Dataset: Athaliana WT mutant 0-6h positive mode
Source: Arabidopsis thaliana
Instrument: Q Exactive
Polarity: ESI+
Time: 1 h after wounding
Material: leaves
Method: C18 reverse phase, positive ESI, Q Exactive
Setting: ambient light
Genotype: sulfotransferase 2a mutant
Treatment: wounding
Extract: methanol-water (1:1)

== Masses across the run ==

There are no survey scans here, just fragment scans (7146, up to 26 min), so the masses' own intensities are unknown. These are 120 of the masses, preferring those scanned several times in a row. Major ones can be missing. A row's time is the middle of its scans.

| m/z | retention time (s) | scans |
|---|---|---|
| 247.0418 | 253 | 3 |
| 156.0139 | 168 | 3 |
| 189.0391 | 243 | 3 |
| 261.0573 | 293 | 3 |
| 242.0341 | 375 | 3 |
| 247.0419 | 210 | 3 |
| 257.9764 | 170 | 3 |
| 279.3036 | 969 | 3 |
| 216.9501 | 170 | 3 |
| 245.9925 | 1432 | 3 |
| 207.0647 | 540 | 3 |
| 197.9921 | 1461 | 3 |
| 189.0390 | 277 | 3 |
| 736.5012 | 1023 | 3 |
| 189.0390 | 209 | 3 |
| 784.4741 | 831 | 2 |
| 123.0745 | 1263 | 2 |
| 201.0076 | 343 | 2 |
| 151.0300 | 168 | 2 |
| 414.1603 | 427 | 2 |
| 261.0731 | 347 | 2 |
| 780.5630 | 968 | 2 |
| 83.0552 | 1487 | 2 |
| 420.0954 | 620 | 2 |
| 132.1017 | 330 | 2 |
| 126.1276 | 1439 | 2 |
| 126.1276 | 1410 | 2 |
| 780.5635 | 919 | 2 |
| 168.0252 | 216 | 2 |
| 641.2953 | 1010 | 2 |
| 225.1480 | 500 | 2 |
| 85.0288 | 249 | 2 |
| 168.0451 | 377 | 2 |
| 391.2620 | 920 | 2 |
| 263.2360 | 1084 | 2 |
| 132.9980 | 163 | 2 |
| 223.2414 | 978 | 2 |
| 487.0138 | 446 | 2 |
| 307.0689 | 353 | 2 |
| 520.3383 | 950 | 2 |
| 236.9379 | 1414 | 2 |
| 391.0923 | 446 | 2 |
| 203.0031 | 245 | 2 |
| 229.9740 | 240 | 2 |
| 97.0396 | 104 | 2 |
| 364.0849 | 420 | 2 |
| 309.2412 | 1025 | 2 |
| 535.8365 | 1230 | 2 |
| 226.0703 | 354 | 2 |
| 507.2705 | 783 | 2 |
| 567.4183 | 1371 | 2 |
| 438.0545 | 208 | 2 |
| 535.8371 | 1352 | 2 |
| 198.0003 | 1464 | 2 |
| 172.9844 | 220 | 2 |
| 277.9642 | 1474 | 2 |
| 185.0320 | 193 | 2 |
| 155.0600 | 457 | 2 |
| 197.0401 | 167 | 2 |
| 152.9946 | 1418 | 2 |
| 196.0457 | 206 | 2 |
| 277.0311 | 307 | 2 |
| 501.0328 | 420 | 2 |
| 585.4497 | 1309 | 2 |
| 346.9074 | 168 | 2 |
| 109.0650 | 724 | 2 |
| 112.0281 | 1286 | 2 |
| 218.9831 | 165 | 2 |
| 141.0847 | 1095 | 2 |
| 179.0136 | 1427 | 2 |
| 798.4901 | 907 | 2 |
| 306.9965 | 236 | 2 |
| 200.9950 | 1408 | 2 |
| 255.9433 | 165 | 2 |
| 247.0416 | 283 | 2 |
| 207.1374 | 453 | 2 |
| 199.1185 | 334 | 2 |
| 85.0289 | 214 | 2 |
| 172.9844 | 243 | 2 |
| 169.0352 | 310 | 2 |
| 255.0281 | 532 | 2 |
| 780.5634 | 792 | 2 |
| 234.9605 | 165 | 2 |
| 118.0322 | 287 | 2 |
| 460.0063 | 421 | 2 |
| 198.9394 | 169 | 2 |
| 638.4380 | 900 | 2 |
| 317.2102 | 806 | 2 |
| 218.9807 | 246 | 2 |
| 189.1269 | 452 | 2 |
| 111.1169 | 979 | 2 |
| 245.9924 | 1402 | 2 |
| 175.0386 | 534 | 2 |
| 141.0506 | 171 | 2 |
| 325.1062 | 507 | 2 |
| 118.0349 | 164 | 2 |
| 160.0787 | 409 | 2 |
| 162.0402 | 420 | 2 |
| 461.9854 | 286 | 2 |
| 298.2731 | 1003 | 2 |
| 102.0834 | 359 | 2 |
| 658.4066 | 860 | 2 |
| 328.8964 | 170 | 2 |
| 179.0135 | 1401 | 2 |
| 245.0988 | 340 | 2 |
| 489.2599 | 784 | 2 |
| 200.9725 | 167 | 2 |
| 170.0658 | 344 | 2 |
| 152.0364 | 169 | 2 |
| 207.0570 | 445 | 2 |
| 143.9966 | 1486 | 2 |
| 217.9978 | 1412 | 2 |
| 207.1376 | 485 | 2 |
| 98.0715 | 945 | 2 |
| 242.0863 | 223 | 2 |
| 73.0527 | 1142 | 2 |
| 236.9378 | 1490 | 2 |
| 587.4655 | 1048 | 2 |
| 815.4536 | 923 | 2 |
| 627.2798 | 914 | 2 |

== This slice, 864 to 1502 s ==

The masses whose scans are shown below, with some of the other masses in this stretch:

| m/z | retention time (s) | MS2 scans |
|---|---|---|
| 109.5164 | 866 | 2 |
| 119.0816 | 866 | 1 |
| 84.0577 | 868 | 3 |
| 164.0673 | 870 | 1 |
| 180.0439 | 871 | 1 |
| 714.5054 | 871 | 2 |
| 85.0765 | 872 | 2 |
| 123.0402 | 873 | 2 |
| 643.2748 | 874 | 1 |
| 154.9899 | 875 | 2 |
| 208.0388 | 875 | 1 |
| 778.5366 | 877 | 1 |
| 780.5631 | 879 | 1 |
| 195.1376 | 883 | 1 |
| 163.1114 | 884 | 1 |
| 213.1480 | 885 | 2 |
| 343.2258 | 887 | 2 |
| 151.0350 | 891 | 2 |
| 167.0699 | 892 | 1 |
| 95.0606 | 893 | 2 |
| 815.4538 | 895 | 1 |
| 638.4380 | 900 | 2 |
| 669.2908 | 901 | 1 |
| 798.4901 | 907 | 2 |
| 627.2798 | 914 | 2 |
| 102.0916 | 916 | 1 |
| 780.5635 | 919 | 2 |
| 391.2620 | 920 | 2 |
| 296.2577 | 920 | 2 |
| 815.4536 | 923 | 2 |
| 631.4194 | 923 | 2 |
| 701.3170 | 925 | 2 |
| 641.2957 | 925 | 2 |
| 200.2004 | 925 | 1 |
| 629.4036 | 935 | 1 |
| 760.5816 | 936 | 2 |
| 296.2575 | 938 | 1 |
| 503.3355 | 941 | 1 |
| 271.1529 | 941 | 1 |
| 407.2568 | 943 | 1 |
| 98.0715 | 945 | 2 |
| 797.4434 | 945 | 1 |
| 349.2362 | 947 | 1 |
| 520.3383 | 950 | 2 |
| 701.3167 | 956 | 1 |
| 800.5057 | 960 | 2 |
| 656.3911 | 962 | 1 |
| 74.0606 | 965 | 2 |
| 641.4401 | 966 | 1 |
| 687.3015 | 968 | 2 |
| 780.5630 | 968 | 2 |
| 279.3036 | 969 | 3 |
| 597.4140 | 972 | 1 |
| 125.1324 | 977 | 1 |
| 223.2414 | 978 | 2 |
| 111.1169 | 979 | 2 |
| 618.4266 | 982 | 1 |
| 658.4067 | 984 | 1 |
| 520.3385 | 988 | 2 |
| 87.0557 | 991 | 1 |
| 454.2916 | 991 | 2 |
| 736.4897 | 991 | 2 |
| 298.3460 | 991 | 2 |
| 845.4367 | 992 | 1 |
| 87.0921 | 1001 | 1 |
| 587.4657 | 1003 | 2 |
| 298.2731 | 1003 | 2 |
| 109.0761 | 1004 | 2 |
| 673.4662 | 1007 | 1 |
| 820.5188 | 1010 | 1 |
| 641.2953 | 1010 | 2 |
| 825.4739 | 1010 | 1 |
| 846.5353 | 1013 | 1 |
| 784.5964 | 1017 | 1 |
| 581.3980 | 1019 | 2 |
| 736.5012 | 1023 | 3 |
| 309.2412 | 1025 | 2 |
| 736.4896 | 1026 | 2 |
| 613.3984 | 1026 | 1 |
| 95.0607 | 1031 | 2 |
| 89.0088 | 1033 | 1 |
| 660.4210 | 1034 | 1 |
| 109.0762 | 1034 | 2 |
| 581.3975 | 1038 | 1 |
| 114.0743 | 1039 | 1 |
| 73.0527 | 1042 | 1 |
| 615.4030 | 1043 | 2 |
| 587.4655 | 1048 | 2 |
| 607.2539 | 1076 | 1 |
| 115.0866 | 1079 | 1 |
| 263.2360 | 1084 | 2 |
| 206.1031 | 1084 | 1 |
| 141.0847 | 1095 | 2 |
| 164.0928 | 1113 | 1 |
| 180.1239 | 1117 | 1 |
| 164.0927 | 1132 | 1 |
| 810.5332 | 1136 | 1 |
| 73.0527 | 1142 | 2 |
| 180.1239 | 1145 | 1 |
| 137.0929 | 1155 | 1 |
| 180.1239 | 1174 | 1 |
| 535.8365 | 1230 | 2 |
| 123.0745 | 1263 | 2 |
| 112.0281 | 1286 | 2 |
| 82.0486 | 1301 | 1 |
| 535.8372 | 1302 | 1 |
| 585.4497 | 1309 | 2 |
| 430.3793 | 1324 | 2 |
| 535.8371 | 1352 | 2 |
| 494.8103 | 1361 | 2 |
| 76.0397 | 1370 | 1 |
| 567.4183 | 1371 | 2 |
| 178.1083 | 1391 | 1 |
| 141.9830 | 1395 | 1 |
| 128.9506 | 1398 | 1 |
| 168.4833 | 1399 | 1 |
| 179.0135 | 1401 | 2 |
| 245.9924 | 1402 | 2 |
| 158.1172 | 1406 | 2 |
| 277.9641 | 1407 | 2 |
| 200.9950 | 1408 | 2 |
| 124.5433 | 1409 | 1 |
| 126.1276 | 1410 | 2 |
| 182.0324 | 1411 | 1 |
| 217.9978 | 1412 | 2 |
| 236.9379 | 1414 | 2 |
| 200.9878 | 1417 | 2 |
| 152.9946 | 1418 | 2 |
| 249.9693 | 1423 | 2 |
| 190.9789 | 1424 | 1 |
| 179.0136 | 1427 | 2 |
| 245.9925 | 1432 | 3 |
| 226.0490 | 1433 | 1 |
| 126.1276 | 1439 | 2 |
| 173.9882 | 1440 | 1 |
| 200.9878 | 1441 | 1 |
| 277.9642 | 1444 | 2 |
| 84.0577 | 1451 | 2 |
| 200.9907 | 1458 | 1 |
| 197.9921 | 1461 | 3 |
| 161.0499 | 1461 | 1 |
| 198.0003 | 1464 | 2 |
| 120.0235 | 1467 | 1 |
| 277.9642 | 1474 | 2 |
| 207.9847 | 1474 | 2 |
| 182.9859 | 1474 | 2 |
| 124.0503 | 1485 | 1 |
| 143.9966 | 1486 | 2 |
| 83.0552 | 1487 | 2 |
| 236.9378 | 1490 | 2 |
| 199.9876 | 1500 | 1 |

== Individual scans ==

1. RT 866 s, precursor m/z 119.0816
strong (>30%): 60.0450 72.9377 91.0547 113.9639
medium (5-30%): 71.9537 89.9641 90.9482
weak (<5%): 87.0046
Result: Ion formula probably C4H11N2O2+. Some main peaks are unassigned, so the spectrum may be mixed.

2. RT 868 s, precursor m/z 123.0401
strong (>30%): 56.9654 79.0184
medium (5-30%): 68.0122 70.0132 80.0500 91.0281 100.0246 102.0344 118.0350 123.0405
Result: No formula scored well. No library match.

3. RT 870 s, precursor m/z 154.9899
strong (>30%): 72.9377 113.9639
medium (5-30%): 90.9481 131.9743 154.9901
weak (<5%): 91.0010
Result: Likely inorganic or metal-containing ion. Confidence 0.80.

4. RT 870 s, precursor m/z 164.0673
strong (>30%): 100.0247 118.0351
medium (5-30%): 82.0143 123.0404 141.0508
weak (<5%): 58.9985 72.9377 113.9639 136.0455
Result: Likely magnesium adduct ion: MgC6H10N3O+. Confidence 0.56.

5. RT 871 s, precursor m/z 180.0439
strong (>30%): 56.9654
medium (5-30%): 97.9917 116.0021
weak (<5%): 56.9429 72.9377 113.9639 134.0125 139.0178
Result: Likely calcium adduct ion: CaC6H10N3O+. Confidence 0.77.

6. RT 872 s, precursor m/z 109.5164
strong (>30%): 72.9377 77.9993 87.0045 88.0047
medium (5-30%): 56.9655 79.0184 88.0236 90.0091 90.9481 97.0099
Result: No formula scored well. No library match.

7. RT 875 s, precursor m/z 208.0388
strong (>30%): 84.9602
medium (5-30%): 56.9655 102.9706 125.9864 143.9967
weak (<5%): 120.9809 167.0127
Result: Likely inorganic or metal-containing ion. Confidence 0.80.

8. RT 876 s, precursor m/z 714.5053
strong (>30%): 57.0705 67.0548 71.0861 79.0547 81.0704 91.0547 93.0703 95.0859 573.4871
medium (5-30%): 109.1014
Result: Composition C39H73NO8P+; not identified further. Confidence 1.00. Likely class: Glycerophospholipids.
Peak formulas, by exact mass:
  109.1014 C8H13+
  95.0859 C7H11+
  93.0703 C7H9+
  91.0547 C7H7+
  81.0704 C6H9+
  79.0547 C6H7+
  71.0861 C5H11+
  67.0548 C5H7+
  57.0705 C4H9+

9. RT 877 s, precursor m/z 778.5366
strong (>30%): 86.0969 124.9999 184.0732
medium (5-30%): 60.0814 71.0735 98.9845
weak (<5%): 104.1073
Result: Ion formula probably C42H78NNaO8P+. Another ion of the same compound would help confirm this. Confidence 0.82.
Peak formulas, by exact mass:
  86.0969 C5H12N+
  60.0814 C3H10N+

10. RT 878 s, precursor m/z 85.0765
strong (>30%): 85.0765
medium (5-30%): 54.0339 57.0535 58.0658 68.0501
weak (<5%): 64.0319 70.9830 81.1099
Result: C4H9N2+; most likely C4H8N2 as [M+H]+. No structure assigned. Confidence 0.78.
Peak formulas, by exact mass:
  85.0765 C4H9N2+ (precursor)
  68.0501 C4H6N+
  58.0658 C3H8N+
  54.0339 C3H4N+

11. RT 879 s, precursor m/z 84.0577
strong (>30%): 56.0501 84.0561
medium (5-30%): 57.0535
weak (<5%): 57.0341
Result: C3H6N3+; most likely C3H5N3 as [M+H]+. No structure assigned.

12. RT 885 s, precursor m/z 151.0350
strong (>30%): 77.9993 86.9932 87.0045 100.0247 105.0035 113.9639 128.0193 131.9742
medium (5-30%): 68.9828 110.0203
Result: No formula scored well. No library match.

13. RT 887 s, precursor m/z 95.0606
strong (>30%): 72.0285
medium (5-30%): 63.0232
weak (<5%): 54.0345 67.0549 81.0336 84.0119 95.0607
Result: Composition C5H7N2+; not identified further. A better scan would help confirm this. Some main peaks are unassigned, so the spectrum may be mixed.

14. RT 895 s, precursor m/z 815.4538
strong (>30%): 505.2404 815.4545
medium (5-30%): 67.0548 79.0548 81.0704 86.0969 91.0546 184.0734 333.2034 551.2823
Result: C43H68NaO13+; most likely C43H68O13 as [M+Na]+. No structure assigned. Confidence 0.80.
Peak formulas, by exact mass:
  815.4545 C43H68NaO13+ (precursor)
  551.2823 C27H44NaO10+
  505.2404 C25H38NaO9+
  333.2034 C18H30NaO4+
  91.0546 C7H7+
  81.0704 C6H9+
  79.0548 C6H7+
  67.0548 C5H7+

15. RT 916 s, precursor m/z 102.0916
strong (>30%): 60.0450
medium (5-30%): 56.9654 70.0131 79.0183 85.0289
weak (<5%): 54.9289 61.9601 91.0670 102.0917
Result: Precursor loses C3H6 to 60.0450. By mass alone: 60.0450 C2H6NO+. No formula scored well. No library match.

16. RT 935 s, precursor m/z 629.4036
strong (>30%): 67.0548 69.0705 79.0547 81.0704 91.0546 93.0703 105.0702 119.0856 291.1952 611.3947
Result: C37H57O8+; most likely C37H56O8 as [M+H]+. No structure assigned. Confidence 0.74.
Peak formulas, by exact mass:
  611.3947 C37H55O7+
  119.0856 C9H11+
  105.0702 C8H9+
  93.0703 C7H9+
  91.0546 C7H7+
  81.0704 C6H9+
  79.0547 C6H7+
  69.0705 C5H9+
  67.0548 C5H7+

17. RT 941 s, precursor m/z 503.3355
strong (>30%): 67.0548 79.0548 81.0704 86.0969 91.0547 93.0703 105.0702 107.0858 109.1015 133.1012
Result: By mass alone: 133.1012 C10H13+, 109.1015 C8H13+, 107.0858 C8H11+, 105.0702 C8H9+, 93.0703 C7H9+, 91.0547 C7H7+, 86.0969 C5H12N+, 81.0704 C6H9+, 79.0548 C6H7+, 67.0548 C5H7+. Often a marker: 91.0547 (benzyl or tropylium), 86.0969 (leucine or isoleucine immonium); isomers are possible. No formula scored well. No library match.

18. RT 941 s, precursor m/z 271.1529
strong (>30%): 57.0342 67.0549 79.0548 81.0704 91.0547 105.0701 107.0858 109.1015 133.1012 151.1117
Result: Ion formula probably C14H23O5+. Confidence 0.74.
Peak formulas, by exact mass:
  151.1117 C10H15O+
  133.1012 C10H13+
  109.1015 C8H13+
  107.0858 C8H11+
  105.0701 C8H9+
  91.0547 C7H7+
  81.0704 C6H9+
  79.0548 C6H7+
  67.0549 C5H7+
  57.0342 C3H5O+

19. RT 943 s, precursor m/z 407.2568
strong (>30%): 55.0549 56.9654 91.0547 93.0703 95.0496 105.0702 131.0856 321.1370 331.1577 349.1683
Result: Ranked ion formulas (unconfirmed): C27H35O3+ 0.65. Under C27H35O3+: fragment formulas: 131.0856 C10H11+, 105.0702 C8H9+, 95.0496 C6H7O+, 93.0703 C7H9+, 91.0547 C7H7+, 55.0549 C4H7+. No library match. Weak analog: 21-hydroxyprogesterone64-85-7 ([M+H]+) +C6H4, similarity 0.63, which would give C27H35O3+.

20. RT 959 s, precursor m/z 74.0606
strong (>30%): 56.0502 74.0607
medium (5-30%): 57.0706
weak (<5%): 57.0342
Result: Ion formula probably C3H8NO+. Confidence 0.89.
Peak formulas, by exact mass:
  74.0607 C3H8NO+ (precursor)
  57.0342 C3H5O+
  56.0502 C3H6N+
Ranked candidates for C3H7NO [M+H]+:
  2-aminoprop-2-en-1-ol, C=C(N)CO 0.15
  N-Methylacetamide, CNC(C)=O 0.11
  Propanamide, CCC(N)=O 0.09
  3-aminoprop-2-en-1-ol, NC=CCO 0.08
  Aminoacetone, CC(=O)CN 0.07
  not listed 0.50

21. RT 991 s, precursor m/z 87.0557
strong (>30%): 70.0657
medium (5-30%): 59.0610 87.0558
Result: By mass alone: 59.0610 C2H7N2+. No formula scored well. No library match.

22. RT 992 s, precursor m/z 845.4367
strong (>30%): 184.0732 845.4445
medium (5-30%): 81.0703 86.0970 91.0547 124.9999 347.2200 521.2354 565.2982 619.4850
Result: By mass alone: 91.0547 C7H7+, 86.0970 C5H12N+, 81.0703 C6H9+. Often a marker: 91.0547 (benzyl or tropylium); isomers are possible. No formula scored well. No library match.

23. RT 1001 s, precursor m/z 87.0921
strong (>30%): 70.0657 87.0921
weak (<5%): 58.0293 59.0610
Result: C4H11N2+; most likely C4H10N2 as [M+H]+. No structure assigned. Confidence 0.87.
Peak formulas, by exact mass:
  87.0921 C4H11N2+ (precursor)
  70.0657 C4H8N+
  59.0610 C2H7N2+

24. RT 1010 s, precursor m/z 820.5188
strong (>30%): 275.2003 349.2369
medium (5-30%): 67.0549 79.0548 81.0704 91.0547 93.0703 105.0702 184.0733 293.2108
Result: [M+NH4]+ of C45H70O12; a weak lead is arabidopside B, CCC=CCC1C(=O)C=CC1CCCCCCCC(=O)OCC(COC1OC(CO)C(O)C(O)C1O)OC(=O)CCCCCCCC1C=CC(=O)C1CC=CCC or something close to it. Confidence 0.52.
Peak formulas, by exact mass:
  275.2003 C18H27O2+
  105.0702 C8H9+
  93.0703 C7H9+
  91.0547 C7H7+
  81.0704 C6H9+
  79.0548 C6H7+
  67.0549 C5H7+
Ranked candidates for C45H70O12 [M+NH4]+:
  arabidopside B, CCC=CCC1C(=O)C=CC1CCCCCCCC(=O)OCC(COC1OC(CO)C(O)C(O)C1O)OC(=O)CCCCCCCC1C=CC(=O)C1CC=CCC 0.30
  not listed 0.70

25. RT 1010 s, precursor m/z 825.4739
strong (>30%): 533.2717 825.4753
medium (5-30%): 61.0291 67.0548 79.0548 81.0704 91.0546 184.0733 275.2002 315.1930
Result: Comes out with scan 24, and the two masses fit one molecule, C45H70O12, as [M+NH4]+ there and [M+Na]+ here. [M+Na]+ of C45H70O12; a weak lead is arabidopside B, CCC=CCC1C(=O)C=CC1CCCCCCCC(=O)OCC(COC1OC(CO)C(O)C(O)C1O)OC(=O)CCCCCCCC1C=CC(=O)C1CC=CCC or something close to it. Confidence 0.52.
Peak formulas, by exact mass:
  825.4753 C45H70NaO12+ (precursor)
  533.2717 C27H42NaO9+
  315.1930 C18H28NaO3+
  91.0546 C7H7+
  81.0704 C6H9+
  79.0548 C6H7+
  67.0548 C5H7+
  61.0291 C2H5O2+
Ranked candidates for C45H70O12 [M+Na]+:
  arabidopside B, CCC=CCC1C(=O)C=CC1CCCCCCCC(=O)OCC(COC1OC(CO)C(O)C(O)C1O)OC(=O)CCCCCCCC1C=CC(=O)C1CC=CCC 0.30
  CCC=CCC1C(=O)C=CC1CCCCCCCC(=O)OCC(COC(=O)CCCCCCCC1C=CC(=O)C1CC=CCC)OC1OC(CO)C(O)C(O)C1O (in silico) 0.03
  not listed 0.67

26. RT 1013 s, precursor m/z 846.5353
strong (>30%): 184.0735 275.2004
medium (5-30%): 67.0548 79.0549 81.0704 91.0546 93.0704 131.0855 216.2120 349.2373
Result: By mass alone: 131.0855 C10H11+, 93.0704 C7H9+, 91.0546 C7H7+, 81.0704 C6H9+, 79.0549 C6H7+, 67.0548 C5H7+. Often a marker: 91.0546 (benzyl or tropylium); isomers are possible. No formula scored well. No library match.

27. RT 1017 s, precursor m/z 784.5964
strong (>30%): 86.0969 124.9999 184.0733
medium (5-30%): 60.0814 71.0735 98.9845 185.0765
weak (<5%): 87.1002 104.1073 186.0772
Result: By mass alone: 86.0969 C5H12N+, 60.0814 C3H10N+. No formula scored well. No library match.

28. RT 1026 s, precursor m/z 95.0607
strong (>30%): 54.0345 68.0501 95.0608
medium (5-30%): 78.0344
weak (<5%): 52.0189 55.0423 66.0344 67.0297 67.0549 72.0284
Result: Precursor loses NH3 to 78.0344, HCN to 68.0501. By mass alone: 78.0344 C5H4N+, 68.0501 C4H6N+, 67.0549 C5H7+, 54.0345 C3H4N+. No formula scored well. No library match.

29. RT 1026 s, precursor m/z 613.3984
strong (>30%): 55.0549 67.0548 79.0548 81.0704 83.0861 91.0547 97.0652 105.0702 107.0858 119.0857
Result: By mass alone: 119.0857 C9H11+, 107.0858 C8H11+, 105.0702 C8H9+, 97.0652 C6H9O+, 91.0547 C7H7+, 83.0861 C6H11+, 81.0704 C6H9+, 79.0548 C6H7+, 67.0548 C5H7+, 55.0549 C4H7+. Often a marker: 91.0547 (benzyl or tropylium); isomers are possible. Ranked ion formulas (unconfirmed): C39H53N2O4+ 0.43. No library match.

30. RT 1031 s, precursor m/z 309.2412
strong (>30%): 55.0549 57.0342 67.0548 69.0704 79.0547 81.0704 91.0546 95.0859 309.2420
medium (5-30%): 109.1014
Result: A weak lead: MG 16:2, C19H34O4, [M+H-H2O]+. Confidence 0.58.
Peak formulas, by exact mass:
  309.2420 C19H33O3+ (precursor)
  109.1014 C8H13+
  95.0859 C7H11+
  91.0546 C7H7+
  81.0704 C6H9+
  79.0547 C6H7+
  69.0704 C5H9+
  67.0548 C5H7+
  57.0342 C3H5O+
  55.0549 C4H7+

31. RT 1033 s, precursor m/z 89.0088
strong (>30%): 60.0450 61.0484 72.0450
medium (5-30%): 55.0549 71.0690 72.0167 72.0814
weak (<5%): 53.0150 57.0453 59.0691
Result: No formula scored well. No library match.

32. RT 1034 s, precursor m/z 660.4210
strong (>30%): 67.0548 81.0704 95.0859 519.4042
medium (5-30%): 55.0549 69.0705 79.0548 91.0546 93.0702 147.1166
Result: Ion formula probably C34H63NO9P+.
Peak formulas, by exact mass:
  519.4042 C32H55O5+
  147.1166 C11H15+
  95.0859 C7H11+
  93.0702 C7H9+
  91.0546 C7H7+
  81.0704 C6H9+
  79.0548 C6H7+
  69.0705 C5H9+
  67.0548 C5H7+
  55.0549 C4H7+

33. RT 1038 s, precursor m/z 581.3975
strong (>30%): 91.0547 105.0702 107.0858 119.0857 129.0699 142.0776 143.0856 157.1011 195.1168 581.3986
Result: Ion formula probably C40H53O3+. Another ion of the same compound would help confirm this. Confidence 0.87.
Peak formulas, by exact mass:
  581.3986 C40H53O3+ (precursor)
  195.1168 C15H15+
  157.1011 C12H13+
  143.0856 C11H11+
  142.0776 C11H10+•
  129.0699 C10H9+
  119.0857 C9H11+
  107.0858 C8H11+
  105.0702 C8H9+
  91.0547 C7H7+

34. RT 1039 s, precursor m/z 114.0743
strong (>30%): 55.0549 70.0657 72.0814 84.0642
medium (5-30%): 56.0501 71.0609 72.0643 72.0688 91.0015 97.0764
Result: Precursor loses CH2O to 84.0642, C2H2O to 72.0643. No formula scored well. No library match.

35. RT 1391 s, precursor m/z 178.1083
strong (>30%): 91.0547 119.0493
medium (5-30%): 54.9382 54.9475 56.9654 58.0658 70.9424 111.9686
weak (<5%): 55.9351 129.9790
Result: Composition C8H12N5+; not identified further. A better scan would help confirm this. Confidence 0.98.
Peak formulas, by exact mass:
  58.0658 C3H8N+

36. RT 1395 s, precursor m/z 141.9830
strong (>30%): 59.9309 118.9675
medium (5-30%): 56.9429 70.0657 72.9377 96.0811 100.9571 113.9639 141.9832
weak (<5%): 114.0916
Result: Likely inorganic or metal-containing ion. Confidence 0.80.

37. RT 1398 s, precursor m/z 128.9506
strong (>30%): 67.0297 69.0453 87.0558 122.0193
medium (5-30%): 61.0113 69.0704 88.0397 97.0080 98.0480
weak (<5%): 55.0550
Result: No formula scored well. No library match.

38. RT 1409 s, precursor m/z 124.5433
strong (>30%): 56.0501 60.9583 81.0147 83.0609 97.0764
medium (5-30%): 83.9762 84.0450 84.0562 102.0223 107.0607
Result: No formula scored well. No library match.

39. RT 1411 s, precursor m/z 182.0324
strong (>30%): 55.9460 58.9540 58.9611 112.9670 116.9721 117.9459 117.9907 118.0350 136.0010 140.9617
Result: Likely inorganic or metal-containing ion. Confidence 0.80.

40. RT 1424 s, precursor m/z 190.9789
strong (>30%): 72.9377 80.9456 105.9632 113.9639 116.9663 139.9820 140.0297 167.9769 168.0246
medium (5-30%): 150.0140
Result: Likely inorganic or metal-containing ion. Confidence 0.80.

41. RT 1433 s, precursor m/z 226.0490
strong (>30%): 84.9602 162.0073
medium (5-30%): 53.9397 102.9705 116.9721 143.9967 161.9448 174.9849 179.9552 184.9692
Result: Likely inorganic or metal-containing ion. Confidence 0.80.

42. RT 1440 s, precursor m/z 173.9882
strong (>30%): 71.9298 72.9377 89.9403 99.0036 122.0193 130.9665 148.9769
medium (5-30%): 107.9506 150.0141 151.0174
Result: Likely inorganic or metal-containing ion. Confidence 0.80.

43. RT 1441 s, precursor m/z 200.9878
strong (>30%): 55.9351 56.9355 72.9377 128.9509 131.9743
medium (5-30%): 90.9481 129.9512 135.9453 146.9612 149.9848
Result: Likely inorganic or metal-containing ion. Confidence 0.80.

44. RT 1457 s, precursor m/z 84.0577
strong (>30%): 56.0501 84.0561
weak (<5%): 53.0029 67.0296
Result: C3H6N3+; most likely C3H5N3 as [M+H]+. No structure assigned.

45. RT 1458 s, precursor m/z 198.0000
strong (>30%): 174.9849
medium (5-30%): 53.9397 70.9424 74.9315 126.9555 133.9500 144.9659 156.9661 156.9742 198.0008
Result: Likely inorganic or metal-containing ion. Confidence 0.80.

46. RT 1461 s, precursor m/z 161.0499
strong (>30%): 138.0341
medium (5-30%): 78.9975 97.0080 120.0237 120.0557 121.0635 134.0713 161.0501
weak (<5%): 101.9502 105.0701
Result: No formula scored well. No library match.

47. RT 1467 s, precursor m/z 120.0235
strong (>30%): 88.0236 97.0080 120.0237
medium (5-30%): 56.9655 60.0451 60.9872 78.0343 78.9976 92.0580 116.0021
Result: By mass alone: 60.0451 C2H6NO+. No formula scored well. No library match.

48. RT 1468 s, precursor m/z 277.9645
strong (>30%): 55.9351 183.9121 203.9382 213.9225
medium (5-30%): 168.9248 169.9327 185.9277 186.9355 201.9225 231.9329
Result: Likely inorganic or metal-containing ion. Confidence 0.80.

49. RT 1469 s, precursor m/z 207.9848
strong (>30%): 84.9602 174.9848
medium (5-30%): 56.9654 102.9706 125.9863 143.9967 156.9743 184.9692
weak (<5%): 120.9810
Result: Likely inorganic or metal-containing ion. Confidence 0.80.

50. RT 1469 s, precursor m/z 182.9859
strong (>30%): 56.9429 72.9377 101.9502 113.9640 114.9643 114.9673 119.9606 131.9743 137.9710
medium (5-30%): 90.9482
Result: Likely inorganic or metal-containing ion. Confidence 0.80.

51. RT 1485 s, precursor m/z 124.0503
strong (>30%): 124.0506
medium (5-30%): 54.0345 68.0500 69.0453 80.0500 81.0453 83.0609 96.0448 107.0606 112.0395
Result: Ion formula probably C5H6N3O+. May be an in-source fragment.

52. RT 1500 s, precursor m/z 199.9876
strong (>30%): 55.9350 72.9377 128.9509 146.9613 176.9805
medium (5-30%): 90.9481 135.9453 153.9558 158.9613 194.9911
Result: Likely inorganic or metal-containing ion. Confidence 0.80.

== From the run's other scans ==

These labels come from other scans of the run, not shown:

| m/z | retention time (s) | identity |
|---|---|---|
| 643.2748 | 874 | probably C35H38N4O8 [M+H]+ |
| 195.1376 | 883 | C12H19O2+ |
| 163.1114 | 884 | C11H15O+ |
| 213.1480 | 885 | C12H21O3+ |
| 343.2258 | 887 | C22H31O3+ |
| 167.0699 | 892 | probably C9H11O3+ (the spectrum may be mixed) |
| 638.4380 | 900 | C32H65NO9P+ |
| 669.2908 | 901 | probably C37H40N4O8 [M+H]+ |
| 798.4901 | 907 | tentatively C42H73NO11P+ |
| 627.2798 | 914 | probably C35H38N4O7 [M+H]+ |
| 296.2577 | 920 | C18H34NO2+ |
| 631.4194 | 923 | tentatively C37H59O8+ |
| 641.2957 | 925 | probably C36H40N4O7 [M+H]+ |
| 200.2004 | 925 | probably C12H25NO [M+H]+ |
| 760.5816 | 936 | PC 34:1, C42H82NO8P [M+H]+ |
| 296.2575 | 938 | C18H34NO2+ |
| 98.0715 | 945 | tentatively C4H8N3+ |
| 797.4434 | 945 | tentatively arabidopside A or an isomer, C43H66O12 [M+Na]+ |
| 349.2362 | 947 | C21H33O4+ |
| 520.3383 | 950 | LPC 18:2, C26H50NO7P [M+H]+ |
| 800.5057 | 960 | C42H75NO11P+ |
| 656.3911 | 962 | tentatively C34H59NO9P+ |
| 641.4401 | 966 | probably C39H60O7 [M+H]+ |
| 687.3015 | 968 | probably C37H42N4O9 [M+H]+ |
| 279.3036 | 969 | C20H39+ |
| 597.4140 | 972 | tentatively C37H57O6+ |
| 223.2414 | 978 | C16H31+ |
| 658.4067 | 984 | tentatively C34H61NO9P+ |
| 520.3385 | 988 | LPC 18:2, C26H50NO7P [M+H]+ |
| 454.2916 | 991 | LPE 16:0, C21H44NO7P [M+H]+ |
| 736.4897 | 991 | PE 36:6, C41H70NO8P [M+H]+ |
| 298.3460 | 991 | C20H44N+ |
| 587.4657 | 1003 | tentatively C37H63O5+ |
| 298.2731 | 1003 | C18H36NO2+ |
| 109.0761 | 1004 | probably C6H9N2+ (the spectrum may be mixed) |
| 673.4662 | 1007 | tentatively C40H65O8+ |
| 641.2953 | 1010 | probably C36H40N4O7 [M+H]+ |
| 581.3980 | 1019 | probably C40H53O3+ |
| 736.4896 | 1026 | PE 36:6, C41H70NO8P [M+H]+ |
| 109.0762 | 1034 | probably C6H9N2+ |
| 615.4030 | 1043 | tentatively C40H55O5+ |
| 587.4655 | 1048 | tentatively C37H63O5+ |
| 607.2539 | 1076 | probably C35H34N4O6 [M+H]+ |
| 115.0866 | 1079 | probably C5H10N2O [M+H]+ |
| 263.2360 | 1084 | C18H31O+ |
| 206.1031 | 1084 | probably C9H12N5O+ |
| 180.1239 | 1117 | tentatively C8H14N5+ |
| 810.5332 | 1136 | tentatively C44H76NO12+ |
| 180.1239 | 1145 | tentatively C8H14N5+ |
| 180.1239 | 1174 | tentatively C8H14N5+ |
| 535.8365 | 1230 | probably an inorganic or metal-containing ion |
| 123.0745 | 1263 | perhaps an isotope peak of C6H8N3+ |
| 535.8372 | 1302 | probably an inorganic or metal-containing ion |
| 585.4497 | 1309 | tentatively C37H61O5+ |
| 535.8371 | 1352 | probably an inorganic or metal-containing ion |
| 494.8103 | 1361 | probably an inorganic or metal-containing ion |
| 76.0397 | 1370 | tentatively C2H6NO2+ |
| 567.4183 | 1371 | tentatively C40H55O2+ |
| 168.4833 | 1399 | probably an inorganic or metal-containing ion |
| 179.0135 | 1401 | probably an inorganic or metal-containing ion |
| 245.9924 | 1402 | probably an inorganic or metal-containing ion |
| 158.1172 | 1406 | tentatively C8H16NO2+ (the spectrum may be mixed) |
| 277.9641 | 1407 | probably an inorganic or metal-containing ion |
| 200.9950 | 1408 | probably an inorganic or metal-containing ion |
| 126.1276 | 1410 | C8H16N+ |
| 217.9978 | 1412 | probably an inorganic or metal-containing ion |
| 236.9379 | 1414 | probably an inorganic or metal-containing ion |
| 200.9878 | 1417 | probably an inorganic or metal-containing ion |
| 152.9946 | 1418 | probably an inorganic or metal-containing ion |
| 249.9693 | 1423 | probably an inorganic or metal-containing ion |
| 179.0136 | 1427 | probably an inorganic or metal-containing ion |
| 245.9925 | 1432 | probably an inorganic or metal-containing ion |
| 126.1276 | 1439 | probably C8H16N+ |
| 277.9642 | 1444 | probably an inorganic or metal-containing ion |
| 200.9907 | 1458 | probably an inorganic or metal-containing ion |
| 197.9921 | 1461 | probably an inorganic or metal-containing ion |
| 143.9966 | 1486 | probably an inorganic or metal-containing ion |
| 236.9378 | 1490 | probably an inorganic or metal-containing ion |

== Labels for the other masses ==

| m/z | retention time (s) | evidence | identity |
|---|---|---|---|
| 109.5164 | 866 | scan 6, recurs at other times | no label (perhaps background, or a peak's tail) |
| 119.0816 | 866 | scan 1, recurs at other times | tentatively C4H11N2O2+ (the spectrum may be mixed) (perhaps background, or a peak's tail) |
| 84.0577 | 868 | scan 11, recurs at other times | probably C3H5N3 [M+H]+ (perhaps background, or a peak's tail) |
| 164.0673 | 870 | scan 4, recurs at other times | probably a magnesium adduct ion (perhaps background, or a peak's tail) |
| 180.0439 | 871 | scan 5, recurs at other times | probably a calcium adduct ion (perhaps background, or a peak's tail) |
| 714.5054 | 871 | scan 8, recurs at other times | C39H73NO8P+ (perhaps background, or a peak's tail) |
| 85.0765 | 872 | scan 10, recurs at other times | probably C4H8N2 [M+H]+ (perhaps background, or a peak's tail) |
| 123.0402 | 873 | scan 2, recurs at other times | no label (perhaps background, or a peak's tail) |
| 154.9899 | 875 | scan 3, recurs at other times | probably an inorganic or metal-containing ion (perhaps background, or a peak's tail) |
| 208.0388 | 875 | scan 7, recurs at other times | probably an inorganic or metal-containing ion (perhaps background, or a peak's tail) |
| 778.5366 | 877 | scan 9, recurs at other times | tentatively C42H78NNaO8P+ (perhaps background, or a peak's tail) |
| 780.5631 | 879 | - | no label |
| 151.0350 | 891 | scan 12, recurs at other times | no label (perhaps background, or a peak's tail) |
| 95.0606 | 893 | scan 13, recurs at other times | probably C5H7N2+ (the spectrum may be mixed) (perhaps background, or a peak's tail) |
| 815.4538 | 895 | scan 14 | probably C43H68O13 [M+Na]+ |
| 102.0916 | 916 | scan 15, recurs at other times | no label (perhaps background, or a peak's tail) |
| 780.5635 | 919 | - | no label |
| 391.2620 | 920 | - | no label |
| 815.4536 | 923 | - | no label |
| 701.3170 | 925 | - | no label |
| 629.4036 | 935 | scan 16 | probably C37H56O8 [M+H]+ |
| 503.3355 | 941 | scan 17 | no label |
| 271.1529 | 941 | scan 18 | tentatively C14H23O5+ |
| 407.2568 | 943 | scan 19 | no label |
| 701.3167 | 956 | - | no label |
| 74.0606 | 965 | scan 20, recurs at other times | tentatively C3H8NO+ (perhaps background, or a peak's tail) |
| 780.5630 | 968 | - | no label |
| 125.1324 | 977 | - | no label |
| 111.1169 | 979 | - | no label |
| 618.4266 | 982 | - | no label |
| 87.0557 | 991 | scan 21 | no label |
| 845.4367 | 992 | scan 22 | no label |
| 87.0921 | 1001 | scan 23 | probably C4H10N2 [M+H]+ |
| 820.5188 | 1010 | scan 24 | tentatively arabidopside B or an isomer, C45H70O12 [M+NH4]+ |
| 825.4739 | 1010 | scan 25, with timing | probably [M+Na]+ of the molecule that gives 820.5188 (tentatively arabidopside B or an isomer) |
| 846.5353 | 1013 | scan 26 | no label |
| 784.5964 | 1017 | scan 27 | no label |
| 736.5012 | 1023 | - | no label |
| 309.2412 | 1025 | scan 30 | tentatively MG 16:2, C19H34O4 [M+H-H2O]+ |
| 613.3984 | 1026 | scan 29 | no label |
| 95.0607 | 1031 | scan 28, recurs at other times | no label (perhaps background, or a peak's tail) |
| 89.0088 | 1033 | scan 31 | no label |
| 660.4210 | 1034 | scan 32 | tentatively C34H63NO9P+ |
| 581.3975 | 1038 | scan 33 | tentatively C40H53O3+ |
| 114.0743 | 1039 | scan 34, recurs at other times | no label (perhaps background, or a peak's tail) |
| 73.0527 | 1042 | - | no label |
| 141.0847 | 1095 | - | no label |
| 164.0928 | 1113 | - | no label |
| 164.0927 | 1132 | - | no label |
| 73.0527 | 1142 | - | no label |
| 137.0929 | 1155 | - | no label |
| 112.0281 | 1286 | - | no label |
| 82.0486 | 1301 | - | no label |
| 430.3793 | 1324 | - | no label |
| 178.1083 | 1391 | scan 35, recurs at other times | probably C8H12N5+ (perhaps background, or a peak's tail) |
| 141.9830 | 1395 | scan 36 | probably an inorganic or metal-containing ion |
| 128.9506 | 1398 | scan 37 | no label |
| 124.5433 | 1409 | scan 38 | no label |
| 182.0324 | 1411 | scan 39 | probably an inorganic or metal-containing ion |
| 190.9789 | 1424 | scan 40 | probably an inorganic or metal-containing ion |
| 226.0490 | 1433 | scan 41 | probably an inorganic or metal-containing ion |
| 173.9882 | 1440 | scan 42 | probably an inorganic or metal-containing ion |
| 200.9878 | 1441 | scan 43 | probably an inorganic or metal-containing ion |
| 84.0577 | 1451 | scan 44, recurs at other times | probably C3H5N3 [M+H]+ (perhaps background, or a peak's tail) |
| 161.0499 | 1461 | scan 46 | no label |
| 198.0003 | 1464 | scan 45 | probably an inorganic or metal-containing ion |
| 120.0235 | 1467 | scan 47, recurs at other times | no label (perhaps background, or a peak's tail) |
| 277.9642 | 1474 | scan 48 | probably an inorganic or metal-containing ion |
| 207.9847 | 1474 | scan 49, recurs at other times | probably an inorganic or metal-containing ion (perhaps background, or a peak's tail) |
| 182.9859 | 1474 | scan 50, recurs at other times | probably an inorganic or metal-containing ion (perhaps background, or a peak's tail) |
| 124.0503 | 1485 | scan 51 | tentatively C5H6N3O+ |
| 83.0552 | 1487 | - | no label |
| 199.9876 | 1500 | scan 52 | probably an inorganic or metal-containing ion |

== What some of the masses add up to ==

- At 1010 s, 2 masses probably come from one molecule, tentatively arabidopside B or an isomer (C45H70O12): 820.5188 [M+NH4]+ and 825.4739 [M+Na]+.